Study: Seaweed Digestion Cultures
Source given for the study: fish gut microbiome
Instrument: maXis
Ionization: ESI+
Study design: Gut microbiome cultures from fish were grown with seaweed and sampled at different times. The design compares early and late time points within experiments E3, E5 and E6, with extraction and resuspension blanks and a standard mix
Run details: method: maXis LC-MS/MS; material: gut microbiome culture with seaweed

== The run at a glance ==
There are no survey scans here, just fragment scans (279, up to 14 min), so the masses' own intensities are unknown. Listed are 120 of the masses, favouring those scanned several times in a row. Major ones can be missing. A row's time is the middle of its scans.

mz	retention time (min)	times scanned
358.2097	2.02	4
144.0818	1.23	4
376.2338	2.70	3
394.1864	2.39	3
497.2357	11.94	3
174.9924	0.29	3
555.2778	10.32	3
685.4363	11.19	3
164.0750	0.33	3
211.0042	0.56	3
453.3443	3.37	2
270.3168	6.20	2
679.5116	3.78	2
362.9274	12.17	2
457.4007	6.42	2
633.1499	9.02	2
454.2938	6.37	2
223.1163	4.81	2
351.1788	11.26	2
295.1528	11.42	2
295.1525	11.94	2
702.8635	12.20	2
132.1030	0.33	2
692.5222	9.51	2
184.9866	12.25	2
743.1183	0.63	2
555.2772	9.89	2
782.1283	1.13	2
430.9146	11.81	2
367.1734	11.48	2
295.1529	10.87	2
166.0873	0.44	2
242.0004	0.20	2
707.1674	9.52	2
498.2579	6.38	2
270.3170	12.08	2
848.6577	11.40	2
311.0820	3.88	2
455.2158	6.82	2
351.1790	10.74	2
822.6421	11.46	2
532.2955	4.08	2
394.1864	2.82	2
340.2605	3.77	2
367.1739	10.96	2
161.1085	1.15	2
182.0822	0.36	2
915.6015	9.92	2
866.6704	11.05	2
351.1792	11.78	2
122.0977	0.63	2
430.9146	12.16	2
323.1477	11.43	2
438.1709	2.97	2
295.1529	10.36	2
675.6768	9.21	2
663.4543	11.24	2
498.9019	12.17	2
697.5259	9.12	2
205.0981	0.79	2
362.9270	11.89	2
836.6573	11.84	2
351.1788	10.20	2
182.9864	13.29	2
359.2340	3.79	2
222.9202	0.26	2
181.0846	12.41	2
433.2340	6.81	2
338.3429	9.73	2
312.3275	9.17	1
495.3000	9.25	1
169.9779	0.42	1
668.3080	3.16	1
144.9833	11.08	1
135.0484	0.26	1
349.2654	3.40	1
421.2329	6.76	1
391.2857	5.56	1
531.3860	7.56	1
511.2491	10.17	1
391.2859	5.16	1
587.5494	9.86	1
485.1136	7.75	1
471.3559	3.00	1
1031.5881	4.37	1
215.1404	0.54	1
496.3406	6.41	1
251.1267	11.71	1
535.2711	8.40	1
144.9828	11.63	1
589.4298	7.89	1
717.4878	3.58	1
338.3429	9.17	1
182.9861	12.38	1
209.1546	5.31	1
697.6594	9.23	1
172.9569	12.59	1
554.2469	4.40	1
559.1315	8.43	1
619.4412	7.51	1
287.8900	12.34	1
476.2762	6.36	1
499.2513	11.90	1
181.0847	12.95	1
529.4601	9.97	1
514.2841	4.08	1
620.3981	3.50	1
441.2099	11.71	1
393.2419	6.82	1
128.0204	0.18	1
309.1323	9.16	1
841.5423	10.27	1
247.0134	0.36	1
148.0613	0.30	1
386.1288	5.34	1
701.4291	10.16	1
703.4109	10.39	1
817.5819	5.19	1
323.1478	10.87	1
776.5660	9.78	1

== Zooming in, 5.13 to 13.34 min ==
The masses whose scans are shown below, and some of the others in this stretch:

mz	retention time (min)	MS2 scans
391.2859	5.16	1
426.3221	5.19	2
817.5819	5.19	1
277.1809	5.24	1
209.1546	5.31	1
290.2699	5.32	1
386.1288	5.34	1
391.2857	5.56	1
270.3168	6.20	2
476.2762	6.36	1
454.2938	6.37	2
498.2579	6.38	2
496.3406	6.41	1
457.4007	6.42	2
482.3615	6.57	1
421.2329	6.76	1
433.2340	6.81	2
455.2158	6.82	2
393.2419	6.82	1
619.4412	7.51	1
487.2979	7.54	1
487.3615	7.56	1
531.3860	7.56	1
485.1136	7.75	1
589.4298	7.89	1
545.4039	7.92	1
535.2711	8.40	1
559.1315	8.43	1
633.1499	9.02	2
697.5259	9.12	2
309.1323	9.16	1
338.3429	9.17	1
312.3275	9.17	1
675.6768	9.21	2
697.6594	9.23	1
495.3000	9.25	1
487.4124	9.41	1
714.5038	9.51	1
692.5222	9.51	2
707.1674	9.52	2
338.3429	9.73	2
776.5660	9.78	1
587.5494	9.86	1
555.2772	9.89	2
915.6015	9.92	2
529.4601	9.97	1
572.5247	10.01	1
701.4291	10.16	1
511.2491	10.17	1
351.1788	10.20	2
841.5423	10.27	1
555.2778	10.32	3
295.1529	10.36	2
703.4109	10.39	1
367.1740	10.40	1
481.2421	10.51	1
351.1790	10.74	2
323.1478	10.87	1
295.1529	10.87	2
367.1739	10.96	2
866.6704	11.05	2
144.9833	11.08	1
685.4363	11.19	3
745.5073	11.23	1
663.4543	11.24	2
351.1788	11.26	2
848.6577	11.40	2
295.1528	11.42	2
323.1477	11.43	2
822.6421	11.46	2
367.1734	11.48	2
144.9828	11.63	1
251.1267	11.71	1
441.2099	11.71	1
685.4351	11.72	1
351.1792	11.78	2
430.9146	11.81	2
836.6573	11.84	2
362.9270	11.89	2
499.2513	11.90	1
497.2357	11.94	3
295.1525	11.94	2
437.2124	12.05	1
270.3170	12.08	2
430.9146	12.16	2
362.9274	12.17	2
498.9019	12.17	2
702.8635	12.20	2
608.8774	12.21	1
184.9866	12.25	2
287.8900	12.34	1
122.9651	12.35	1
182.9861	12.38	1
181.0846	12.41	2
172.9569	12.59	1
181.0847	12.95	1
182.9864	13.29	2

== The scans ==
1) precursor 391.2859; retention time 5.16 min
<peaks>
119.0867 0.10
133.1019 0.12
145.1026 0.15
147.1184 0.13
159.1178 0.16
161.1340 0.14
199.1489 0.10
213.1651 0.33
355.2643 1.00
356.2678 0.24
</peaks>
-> cholic acid, C24H40O5, [M+H-H2O]+, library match (level 2). SMILES C12CC(O)CCC1(C)C1CC(O)C3(C)C(C(C)CCC(=O)O)CCC3C1C(O)C2 Ambiguous: 1beta,3alpha,7alpha-Trihydroxy-5beta-cholan-24-oic Acid (CC(CCC(=O)O)C1CCC2C3C(O)CC4CC(O)CC(O)C4(C)C3CCC12C) fits too. Compound class: Lipids and lipid-like molecules > Steroids and steroid derivatives.

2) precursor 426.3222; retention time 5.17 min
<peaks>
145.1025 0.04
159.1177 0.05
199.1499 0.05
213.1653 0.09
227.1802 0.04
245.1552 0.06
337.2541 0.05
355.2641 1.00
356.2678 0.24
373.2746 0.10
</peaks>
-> Appears at about the same time as scan 1, and the two masses fit one molecule, C24H40O5, as [M+H-H2O]+ there and [M+NH4]+ here. Fragment formulas: 373.2746 C24H37O3+, 355.2641 C24H35O2+, 213.1653 C16H21+. Formula C24H40O5, ion [M+NH4]+. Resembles cholic acid (CC(CCC(=O)O)C1CCC2C3C(O)CC4CC(O)CCC4(C)C3CC(O)C12C) but not peak for peak; possibly an isomer. Belongs to Lipids and lipid-like molecules > Steroids and steroid derivatives.

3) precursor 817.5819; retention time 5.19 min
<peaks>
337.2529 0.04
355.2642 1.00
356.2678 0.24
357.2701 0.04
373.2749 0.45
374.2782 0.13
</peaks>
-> Comes out with scan 1, and the two masses fit one molecule, C24H40O5, as [M+H-H2O]+ there and [2M+H]+ here. That would make the ion C48H81O10+.

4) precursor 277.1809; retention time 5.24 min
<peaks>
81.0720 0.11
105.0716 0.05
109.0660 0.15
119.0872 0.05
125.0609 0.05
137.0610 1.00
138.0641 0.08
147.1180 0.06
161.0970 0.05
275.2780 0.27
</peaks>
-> Ion formula C17H25O3+; adduct and structure open. (p = 1.00)

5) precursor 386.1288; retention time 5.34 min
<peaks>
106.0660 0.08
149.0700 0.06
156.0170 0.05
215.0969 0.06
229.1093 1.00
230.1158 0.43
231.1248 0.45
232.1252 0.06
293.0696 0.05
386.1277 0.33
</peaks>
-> Likely formula C18H19N5O3S ([M+H]+, ion C18H20N5O3S+). (p = 0.97). Likely class: Benzene and substituted derivatives.
Ranked candidates for C18H19N5O3S [M+H]+:
Nc1ccc(S(=O)(=O)Nc2nc3ccccc3nc2N2CCOCC2)cc1, p=11%
none of these, p=89%

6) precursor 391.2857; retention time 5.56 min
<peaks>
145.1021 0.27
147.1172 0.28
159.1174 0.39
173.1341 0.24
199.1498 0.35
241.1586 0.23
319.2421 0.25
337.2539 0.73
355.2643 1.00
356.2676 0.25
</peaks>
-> Likely formula C24H38O4 ([M+H]+, ion C24H39O4+). (p = 0.78). Likely class: Steroids and steroid derivatives.
Ranked candidates:
CC(CCC(=O)O)C1CCC2C3CC(=O)C4CC(O)CCC4(C)C3CCC12C as [M+H]+, p=16%
3beta,7beta-Dihydroxychol-5-en-24-oic Acid, CC(CCC(=O)O)C1CCC2C3C(O)C=C4CC(O)CCC4(C)C3CCC12C as [M+H]+, p=6%
Muricholic acid, CC(CCC(=O)O)C1CCC2C3C(O)C(O)C4CC(O)CCC4(C)C3CCC12C as [M+H-H2O]+, p=4%
12alpha-hydroxy-3-oxo-5beta-cholan-24-oate, CC(CCC(=O)O)C1CCC2C3CCC4CC(=O)CCC4(C)C3CC(O)C12C as [M+H]+, p=4%
none of these, p=70%

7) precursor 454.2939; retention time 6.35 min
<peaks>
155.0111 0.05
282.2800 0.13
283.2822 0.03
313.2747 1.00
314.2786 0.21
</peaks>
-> Assigned product ions: 313.2747 C19H37O3+, 282.2800 C18H36NO+, 155.0111 C3H8O5P+. lysophosphatidylethanolamine; LPE 16:0; C21H44NO7P; [M+H]+. Branching and the place of the chain on the backbone are not determined.

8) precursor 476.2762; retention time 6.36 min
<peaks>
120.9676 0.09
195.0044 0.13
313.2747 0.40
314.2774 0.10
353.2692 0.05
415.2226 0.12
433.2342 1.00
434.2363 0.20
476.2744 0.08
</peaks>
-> Appears at about the same time as scan 7, and the two masses fit one molecule, C21H44NO7P, as [M+H]+ there and [M+Na]+ here. LPE 16:0, C21H44NO7P, [M+Na]+ (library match). Branching and the place of the chain on the backbone are not determined. Compound class: lysophosphatidylethanolamine.

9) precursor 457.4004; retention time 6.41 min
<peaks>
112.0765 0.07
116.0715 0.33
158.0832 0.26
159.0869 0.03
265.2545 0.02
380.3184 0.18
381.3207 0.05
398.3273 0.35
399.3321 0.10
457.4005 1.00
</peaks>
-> Losses from the precursor: C3H9N to 398.3273. Fragments with one fitting formula: 158.0832 C7H12NO3+, 116.0715 C5H10NO2+. Formula candidates: C26H53N2O4+, score 0.42. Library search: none.

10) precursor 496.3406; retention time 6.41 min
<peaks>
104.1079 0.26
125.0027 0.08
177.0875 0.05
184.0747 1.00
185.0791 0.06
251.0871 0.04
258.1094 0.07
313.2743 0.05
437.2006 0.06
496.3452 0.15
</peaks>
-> Fragments are those of a lysophosphatidylcholine. Mass fits LPC 16:0, C24H50NO7P, as [M+H]+. The spectrum gives chain length, not branching or attachment site.

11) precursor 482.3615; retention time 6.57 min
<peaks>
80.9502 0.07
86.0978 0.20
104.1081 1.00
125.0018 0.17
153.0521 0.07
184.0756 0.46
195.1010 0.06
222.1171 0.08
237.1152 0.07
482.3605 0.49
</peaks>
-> Probably LPC O-16:0, C24H52NO6P, as [M+H]+. (p = 0.88)

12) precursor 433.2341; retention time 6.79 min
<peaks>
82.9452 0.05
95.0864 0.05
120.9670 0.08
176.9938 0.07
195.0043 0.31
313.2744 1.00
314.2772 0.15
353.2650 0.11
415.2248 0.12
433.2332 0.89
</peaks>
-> Losses from the precursor: H2O to 415.2248. Ion formula C19H39NaO7P+; adduct and structure open.

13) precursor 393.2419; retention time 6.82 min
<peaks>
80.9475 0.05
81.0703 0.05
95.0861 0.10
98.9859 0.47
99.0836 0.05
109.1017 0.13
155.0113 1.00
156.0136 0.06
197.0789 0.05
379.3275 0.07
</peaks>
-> Ion formula C19H38O6P+; adduct and structure open. (p = 0.99) Likely class: Glycerophospholipids.

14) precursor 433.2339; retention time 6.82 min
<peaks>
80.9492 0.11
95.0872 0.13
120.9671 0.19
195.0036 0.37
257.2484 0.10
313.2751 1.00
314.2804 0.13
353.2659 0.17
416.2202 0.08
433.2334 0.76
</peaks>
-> Ion formula C19H39NaO7P+; adduct and structure open.

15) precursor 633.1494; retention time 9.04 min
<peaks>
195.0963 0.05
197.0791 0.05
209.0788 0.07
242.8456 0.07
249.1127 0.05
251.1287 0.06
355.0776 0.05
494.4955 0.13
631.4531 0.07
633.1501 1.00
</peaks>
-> No confident formula. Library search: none.

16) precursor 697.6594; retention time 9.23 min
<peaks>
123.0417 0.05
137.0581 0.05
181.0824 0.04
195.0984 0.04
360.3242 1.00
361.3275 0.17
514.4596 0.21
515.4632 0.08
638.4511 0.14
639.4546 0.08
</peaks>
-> Ion formula C44H86N2NaO2+; adduct and structure open. This ion alone may not settle the call. (p = 0.98)

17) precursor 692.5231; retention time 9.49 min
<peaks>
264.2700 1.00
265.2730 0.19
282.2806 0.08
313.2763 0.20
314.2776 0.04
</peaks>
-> Formula candidates: C39H70N3O7+, score 0.11. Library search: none.

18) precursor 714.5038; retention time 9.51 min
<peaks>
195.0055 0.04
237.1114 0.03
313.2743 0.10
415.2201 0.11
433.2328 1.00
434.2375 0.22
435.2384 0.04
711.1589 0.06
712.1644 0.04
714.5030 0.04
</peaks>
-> Best ion formula, uncertain: C37H74NNaO8P+. (p = 0.60). Likely class: Glycerophospholipids.
Ranked candidates for C37H74NO8P [M+Na]+:
LNAPE 16:0/N-16:0, CCCCCCCCCCCCCCCC(=O)NCCOP(=O)(O)OCC(O)COC(=O)CCCCCCCCCCCCCCC, p=24%
none of these, p=76%

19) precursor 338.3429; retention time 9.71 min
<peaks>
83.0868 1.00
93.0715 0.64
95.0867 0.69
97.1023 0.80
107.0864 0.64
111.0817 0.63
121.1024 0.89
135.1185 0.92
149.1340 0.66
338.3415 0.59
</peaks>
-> Likely formula C22H43NO ([M+H]+, ion C22H44NO+). (p = 0.96) Likely class: Fatty Acyls.

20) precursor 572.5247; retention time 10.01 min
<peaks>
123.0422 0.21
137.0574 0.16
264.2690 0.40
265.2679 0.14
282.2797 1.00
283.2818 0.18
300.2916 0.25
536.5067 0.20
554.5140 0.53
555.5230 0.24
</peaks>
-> Peaks explained: 300.2916 C18H38NO2+, 282.2797 C18H36NO+, 264.2690 C18H34N+. Likely formula C34H69NO5 ([M+H]+, ion C34H70NO5+). (p = 0.92)

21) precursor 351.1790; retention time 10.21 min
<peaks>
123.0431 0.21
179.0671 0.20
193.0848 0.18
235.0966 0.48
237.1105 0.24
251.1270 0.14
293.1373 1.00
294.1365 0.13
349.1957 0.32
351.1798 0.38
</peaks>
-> Likely formula C17H28O6 ([M+Na]+, ion C17H28NaO6+). (p = 0.82)

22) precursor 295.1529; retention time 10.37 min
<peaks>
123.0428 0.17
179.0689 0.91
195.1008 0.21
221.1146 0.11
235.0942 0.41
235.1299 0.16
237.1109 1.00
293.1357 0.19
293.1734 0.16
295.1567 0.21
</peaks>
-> Best ion formula, uncertain: C14H24NaO5+. (p = 0.80).
Ranked candidates for C14H24O5 [M+Na]+:
1,2-bis[(4S)-2,2-dimethyl-1,3-dioxolan-4-yl]but-3-en-2-ol, C=CC(O)(CC1COC(C)(C)O1)C1COC(C)(C)O1, p=16%
none of these, p=84%

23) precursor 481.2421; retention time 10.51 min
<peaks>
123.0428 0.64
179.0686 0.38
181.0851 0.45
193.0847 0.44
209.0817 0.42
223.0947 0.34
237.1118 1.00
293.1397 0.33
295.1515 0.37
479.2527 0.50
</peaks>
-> Assigned ions: 237.1118 C11H18NaO4+, 123.0428 C5H8NaO2+. Likely formula C23H38O9 ([M+Na]+, ion C23H38NaO9+). (p = 0.76)

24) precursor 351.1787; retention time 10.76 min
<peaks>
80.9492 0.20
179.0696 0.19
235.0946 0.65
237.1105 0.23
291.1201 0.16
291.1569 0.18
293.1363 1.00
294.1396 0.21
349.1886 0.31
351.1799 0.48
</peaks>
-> Losses from the precursor: C2H4O2 to 291.1569. Likely formula C17H28O6 ([M+Na]+, ion C17H28NaO6+). (p = 0.80)

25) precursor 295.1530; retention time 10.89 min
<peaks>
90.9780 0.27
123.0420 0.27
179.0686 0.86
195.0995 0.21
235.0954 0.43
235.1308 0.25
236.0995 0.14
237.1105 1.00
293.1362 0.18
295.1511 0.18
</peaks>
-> Best ion formula, uncertain: C14H24NaO5+. (p = 0.80).
Ranked candidates for C14H24O5 [M+Na]+:
1,2-bis[(4S)-2,2-dimethyl-1,3-dioxolan-4-yl]but-3-en-2-ol, C=CC(O)(CC1COC(C)(C)O1)C1COC(C)(C)O1, p=16%
none of these, p=84%

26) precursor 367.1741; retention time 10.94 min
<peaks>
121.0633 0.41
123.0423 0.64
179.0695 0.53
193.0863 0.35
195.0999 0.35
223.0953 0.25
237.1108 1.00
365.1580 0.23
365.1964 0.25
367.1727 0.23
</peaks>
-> Best ion formula, uncertain: C17H28NaO7+. The call may need more than this one scan. (p = 0.70)

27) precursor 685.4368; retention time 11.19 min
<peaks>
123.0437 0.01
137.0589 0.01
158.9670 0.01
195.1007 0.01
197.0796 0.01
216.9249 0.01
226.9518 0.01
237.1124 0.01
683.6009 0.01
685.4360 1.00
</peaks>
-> Ion formula C42H63NaO4P+; adduct and structure open. This ion alone may not settle the call.

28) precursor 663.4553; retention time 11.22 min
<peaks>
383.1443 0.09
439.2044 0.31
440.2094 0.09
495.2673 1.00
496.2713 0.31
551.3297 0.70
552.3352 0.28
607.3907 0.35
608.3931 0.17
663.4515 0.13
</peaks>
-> [M+H]+ of Tris(2,4-di-tert-butylphenyl)phosphate (C42H63O4P); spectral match. CC(C)(C)c1ccc(OP(=O)(Oc2ccc(C(C)(C)C)cc2C(C)(C)C)Oc2ccc(C(C)(C)C)cc2C(C)(C)C)c(C(C)(C)C)c1. Compound class: Organic acids and derivatives / Organic phosphoric acids and derivatives.

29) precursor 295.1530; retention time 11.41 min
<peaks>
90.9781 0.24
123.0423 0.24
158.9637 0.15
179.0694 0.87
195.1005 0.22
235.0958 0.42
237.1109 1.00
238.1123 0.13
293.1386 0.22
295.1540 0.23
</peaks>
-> Fragment formulas: 237.1109 C11H18NaO4+, 235.0958 C11H16NaO4+, 195.1005 C9H16NaO3+, 179.0694 C8H12NaO3+, 123.0423 C5H8NaO2+. Best ion formula, uncertain: C14H24NaO5+. (p = 0.80).
Ranked candidates for C14H24O5 [M+Na]+:
1,2-bis[(4S)-2,2-dimethyl-1,3-dioxolan-4-yl]but-3-en-2-ol, C=CC(O)(CC1COC(C)(C)O1)C1COC(C)(C)O1, p=16%
none of these, p=84%

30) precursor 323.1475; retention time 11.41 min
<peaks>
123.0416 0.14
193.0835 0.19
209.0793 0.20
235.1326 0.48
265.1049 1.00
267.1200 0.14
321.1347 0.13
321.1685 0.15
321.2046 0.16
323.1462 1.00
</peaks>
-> Assigned product ions: 265.1049 C12H18NaO5+, 235.1326 C12H20NaO3+. Likely formula C15H24O6 ([M+Na]+, ion C15H24NaO6+). (p = 0.84)

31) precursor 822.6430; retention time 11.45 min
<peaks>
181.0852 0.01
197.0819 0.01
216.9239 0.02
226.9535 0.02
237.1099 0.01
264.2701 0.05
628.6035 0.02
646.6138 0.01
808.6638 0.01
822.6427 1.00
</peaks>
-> Losses from the precursor: C6H8O6 to 646.6138. Assigned product ions: 264.2701 C18H34N+, 237.1099 C11H18NaO4+, 197.0819 C10H13O4+, 181.0852 C8H14NaO3+. Best ion formula, uncertain: C46H89NNaO9+. (p = 0.57)

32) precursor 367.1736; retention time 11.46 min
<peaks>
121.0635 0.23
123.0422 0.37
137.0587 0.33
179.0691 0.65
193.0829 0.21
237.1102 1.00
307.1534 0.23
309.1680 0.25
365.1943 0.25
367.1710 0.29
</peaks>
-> Losses from the precursor: C2H4O2 to 307.1534. Likely formula C17H28O7 ([M+Na]+, ion C17H28NaO7+). A better scan would help confirm this. (p = 0.73)

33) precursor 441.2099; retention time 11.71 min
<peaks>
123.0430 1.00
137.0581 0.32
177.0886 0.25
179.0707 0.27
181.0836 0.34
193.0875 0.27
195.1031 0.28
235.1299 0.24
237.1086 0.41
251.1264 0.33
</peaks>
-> Likely formula C20H34O9 ([M+Na]+, ion C20H34NaO9+). (p = 0.85)

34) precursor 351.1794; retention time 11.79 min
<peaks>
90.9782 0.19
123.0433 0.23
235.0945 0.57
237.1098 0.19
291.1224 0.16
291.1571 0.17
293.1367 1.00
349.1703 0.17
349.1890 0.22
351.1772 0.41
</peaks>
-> Assigned product ions: 293.1367 C14H22NaO5+, 291.1571 C15H24NaO4+, 291.1224 C14H20NaO5+, 237.1098 C11H18NaO4+, 235.0945 C11H16NaO4+, 123.0433 C5H8NaO2+. Likely formula C17H28O6 ([M+Na]+, ion C17H28NaO6+). (p = 0.81)

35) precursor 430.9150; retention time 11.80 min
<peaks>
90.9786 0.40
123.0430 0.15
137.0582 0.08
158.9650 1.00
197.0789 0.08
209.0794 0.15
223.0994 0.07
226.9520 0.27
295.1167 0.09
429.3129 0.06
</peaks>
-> Likely salt cluster ion. A better scan would help confirm this. (p = 0.77)

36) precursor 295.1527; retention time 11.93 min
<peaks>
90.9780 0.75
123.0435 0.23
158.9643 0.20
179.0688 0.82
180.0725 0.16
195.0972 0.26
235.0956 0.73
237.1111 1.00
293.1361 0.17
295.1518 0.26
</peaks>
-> Best ion formula, uncertain: C14H24NaO5+. (p = 0.80).
Ranked candidates for C14H24O5 [M+Na]+:
1,2-bis[(4S)-2,2-dimethyl-1,3-dioxolan-4-yl]but-3-en-2-ol, C=CC(O)(CC1COC(C)(C)O1)C1COC(C)(C)O1, p=16%
none of these, p=84%

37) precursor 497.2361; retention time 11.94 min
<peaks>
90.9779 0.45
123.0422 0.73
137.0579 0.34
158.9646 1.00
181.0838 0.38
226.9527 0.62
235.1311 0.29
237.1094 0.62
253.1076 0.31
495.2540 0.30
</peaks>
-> No confident formula. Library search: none.

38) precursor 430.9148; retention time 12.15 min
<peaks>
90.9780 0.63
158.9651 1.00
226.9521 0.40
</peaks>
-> Likely salt cluster ion. (p = 0.80)

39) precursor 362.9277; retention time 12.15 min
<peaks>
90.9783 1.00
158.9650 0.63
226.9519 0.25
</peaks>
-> Likely salt cluster ion. (p = 0.80)

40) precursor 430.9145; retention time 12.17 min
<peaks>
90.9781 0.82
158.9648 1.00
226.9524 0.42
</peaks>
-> Likely salt cluster ion. (p = 0.80)

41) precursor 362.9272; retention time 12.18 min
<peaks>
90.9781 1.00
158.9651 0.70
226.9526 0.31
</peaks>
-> Likely salt cluster ion. (p = 0.80)

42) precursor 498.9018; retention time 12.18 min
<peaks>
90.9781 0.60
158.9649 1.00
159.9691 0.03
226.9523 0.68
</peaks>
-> Likely salt cluster ion. (p = 0.96)

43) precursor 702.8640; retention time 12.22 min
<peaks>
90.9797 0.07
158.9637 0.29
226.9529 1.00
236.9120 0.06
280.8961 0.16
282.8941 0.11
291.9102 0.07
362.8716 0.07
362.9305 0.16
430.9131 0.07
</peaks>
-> Likely salt cluster ion. A better scan would help confirm this. (p = 0.79)

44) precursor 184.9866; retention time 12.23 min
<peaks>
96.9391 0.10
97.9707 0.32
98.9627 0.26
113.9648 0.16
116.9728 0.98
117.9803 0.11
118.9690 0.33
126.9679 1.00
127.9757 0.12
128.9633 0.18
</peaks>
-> Likely inorganic or metal-containing ion. (p = 0.80)

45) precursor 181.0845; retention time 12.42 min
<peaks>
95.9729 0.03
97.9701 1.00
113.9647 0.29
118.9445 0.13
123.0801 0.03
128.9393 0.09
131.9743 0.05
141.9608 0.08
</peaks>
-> Likely inorganic or metal-containing ion. (p = 0.80)

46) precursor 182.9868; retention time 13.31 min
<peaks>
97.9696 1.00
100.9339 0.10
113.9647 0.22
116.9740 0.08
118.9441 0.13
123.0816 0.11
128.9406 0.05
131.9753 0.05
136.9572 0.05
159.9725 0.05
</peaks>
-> Likely inorganic or metal-containing ion. (p = 0.80)

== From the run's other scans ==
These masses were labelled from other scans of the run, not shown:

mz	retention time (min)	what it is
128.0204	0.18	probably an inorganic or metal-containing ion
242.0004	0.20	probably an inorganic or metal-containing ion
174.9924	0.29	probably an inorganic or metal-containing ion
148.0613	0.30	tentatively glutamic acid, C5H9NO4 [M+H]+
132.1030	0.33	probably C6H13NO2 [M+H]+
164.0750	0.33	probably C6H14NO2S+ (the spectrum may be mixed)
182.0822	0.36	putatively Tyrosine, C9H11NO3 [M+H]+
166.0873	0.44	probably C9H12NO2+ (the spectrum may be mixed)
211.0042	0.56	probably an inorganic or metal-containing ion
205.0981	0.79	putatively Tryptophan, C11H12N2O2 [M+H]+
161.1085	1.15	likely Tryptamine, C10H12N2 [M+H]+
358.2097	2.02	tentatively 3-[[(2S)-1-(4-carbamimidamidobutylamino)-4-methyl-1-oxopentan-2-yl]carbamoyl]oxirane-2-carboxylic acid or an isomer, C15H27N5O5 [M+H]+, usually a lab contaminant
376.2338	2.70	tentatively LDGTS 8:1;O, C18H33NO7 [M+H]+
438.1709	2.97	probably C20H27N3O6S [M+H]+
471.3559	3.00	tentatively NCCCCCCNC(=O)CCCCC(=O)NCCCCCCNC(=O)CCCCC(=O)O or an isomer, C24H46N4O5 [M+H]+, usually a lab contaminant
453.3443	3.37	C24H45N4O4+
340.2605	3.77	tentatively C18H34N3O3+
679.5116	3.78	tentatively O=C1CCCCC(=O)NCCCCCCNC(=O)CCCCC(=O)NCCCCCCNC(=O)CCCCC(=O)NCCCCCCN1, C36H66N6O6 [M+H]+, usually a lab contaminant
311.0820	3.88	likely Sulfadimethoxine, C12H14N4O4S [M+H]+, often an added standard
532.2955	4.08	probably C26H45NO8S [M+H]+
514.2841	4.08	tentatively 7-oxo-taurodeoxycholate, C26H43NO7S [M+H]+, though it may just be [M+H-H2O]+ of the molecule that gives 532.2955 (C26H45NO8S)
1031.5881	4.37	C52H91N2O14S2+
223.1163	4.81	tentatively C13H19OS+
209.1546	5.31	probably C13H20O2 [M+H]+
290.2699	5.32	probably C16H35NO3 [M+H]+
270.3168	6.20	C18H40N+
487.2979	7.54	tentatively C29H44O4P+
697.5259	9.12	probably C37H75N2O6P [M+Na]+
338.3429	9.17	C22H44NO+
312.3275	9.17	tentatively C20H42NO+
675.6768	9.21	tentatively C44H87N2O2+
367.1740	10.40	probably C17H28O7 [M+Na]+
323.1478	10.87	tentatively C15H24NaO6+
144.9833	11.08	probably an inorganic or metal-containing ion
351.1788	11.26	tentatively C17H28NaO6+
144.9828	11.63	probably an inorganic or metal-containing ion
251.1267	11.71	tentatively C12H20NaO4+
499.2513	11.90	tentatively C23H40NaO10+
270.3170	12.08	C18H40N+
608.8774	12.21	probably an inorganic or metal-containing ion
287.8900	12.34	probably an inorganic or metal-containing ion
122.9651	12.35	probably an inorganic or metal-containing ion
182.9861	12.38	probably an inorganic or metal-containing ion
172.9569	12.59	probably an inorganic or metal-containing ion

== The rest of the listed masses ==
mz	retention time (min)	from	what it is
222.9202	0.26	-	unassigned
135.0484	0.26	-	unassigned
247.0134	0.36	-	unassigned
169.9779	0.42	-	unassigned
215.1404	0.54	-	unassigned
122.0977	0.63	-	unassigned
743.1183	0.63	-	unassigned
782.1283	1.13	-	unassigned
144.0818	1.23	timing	probably [M+H-NH3]+ of the molecule that gives 161.1085 (likely Tryptamine)
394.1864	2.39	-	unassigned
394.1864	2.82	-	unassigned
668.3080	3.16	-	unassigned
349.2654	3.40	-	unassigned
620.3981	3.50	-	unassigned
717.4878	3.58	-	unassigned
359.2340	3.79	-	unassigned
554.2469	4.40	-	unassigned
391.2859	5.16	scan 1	putatively cholic acid or an isomer, C24H40O5 [M+H-H2O]+
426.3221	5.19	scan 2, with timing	probably [M+NH4]+ of the molecule that gives 391.2859 (putatively cholic acid or an isomer)
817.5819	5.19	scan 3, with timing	probably [2M+H]+ of the molecule that gives 391.2859 (putatively cholic acid or an isomer)
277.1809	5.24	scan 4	C17H25O3+
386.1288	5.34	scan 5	probably C18H19N5O3S [M+H]+
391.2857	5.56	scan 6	probably C24H38O4 [M+H]+
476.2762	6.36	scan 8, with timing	probably [M+Na]+ of the molecule that gives 454.2938 (LPE 16:0)
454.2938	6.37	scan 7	LPE 16:0, C21H44NO7P [M+H]+
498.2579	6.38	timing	probably [M+2Na-H]+ of the molecule that gives 454.2938 (LPE 16:0)
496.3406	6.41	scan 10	LPC 16:0, C24H50NO7P [M+H]+
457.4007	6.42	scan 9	unassigned
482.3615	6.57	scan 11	likely LPC O-16:0, C24H52NO6P [M+H]+
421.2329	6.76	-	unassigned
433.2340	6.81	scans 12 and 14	probably C19H39NaO7P+
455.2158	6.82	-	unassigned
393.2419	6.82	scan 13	C19H38O6P+
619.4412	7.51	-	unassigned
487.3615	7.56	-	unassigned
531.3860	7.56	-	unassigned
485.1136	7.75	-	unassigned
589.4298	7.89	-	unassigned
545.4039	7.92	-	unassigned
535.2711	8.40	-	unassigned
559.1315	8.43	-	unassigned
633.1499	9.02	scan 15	unassigned
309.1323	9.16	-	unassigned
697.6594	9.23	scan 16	probably C44H86N2NaO2+
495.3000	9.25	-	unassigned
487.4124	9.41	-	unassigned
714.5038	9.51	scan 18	tentatively C37H74NNaO8P+
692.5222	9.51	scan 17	unassigned
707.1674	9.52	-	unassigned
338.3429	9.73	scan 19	probably C22H43NO [M+H]+
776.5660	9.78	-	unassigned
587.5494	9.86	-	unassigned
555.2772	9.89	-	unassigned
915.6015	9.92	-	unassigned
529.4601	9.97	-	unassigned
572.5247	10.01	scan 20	probably C34H69NO5 [M+H]+
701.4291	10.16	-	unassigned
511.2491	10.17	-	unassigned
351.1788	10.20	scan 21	probably C17H28O6 [M+Na]+
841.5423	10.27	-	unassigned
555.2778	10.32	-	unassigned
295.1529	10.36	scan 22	tentatively C14H24NaO5+
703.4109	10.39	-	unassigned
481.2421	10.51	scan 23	probably C23H38O9 [M+Na]+
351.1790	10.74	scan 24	probably C17H28O6 [M+Na]+
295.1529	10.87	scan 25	tentatively C14H24NaO5+
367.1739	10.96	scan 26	tentatively C17H28NaO7+
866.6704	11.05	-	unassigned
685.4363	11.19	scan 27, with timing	probably [M+Na]+ of the molecule that gives 663.4543 (putatively Tris(2,4-di-tert-butylphenyl)phosphate), usually a lab contaminant
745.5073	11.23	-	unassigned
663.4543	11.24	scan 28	putatively Tris(2,4-di-tert-butylphenyl)phosphate, C42H63O4P [M+H]+, usually a lab contaminant
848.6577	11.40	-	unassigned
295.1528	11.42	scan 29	tentatively C14H24NaO5+
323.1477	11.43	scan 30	probably C15H24O6 [M+Na]+
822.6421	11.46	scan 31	tentatively C46H89NNaO9+
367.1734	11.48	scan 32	probably C17H28O7 [M+Na]+
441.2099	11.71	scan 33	probably C20H34O9 [M+Na]+
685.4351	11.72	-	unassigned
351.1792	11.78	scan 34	probably C17H28O6 [M+Na]+
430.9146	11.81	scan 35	probably a salt cluster ion
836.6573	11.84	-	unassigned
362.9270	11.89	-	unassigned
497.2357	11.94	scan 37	unassigned
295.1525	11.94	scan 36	tentatively C14H24NaO5+
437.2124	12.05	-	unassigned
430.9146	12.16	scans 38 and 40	probably a salt cluster ion
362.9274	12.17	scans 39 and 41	probably a salt cluster ion
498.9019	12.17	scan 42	probably a salt cluster ion
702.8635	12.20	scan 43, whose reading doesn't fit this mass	unassigned
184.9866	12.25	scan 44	probably an inorganic or metal-containing ion
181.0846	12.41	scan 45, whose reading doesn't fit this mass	unassigned
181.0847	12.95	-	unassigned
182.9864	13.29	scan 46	probably an inorganic or metal-containing ion

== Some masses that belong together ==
- At 1.15 min, 2 masses probably come from one molecule, likely Tryptamine (C10H12N2): 161.1085 [M+H]+ and 144.0818 [M+H-NH3]+.
- At 5.16 min, 3 masses probably come from one molecule, putatively cholic acid or an isomer (C24H40O5): 391.2859 [M+H-H2O]+, 426.3221 [M+NH4]+ and 817.5819 [2M+H]+.
- At 6.37 min, 3 masses probably come from one molecule, LPE 16:0 (C21H44NO7P): 454.2938 [M+H]+, 476.2762 [M+Na]+ and 498.2579 [M+2Na-H]+.
- At 11.24 min, 2 masses probably come from one molecule, putatively Tris(2,4-di-tert-butylphenyl)phosphate (C42H63O4P), usually a lab contaminant: 663.4543 [M+H]+ and 685.4363 [M+Na]+.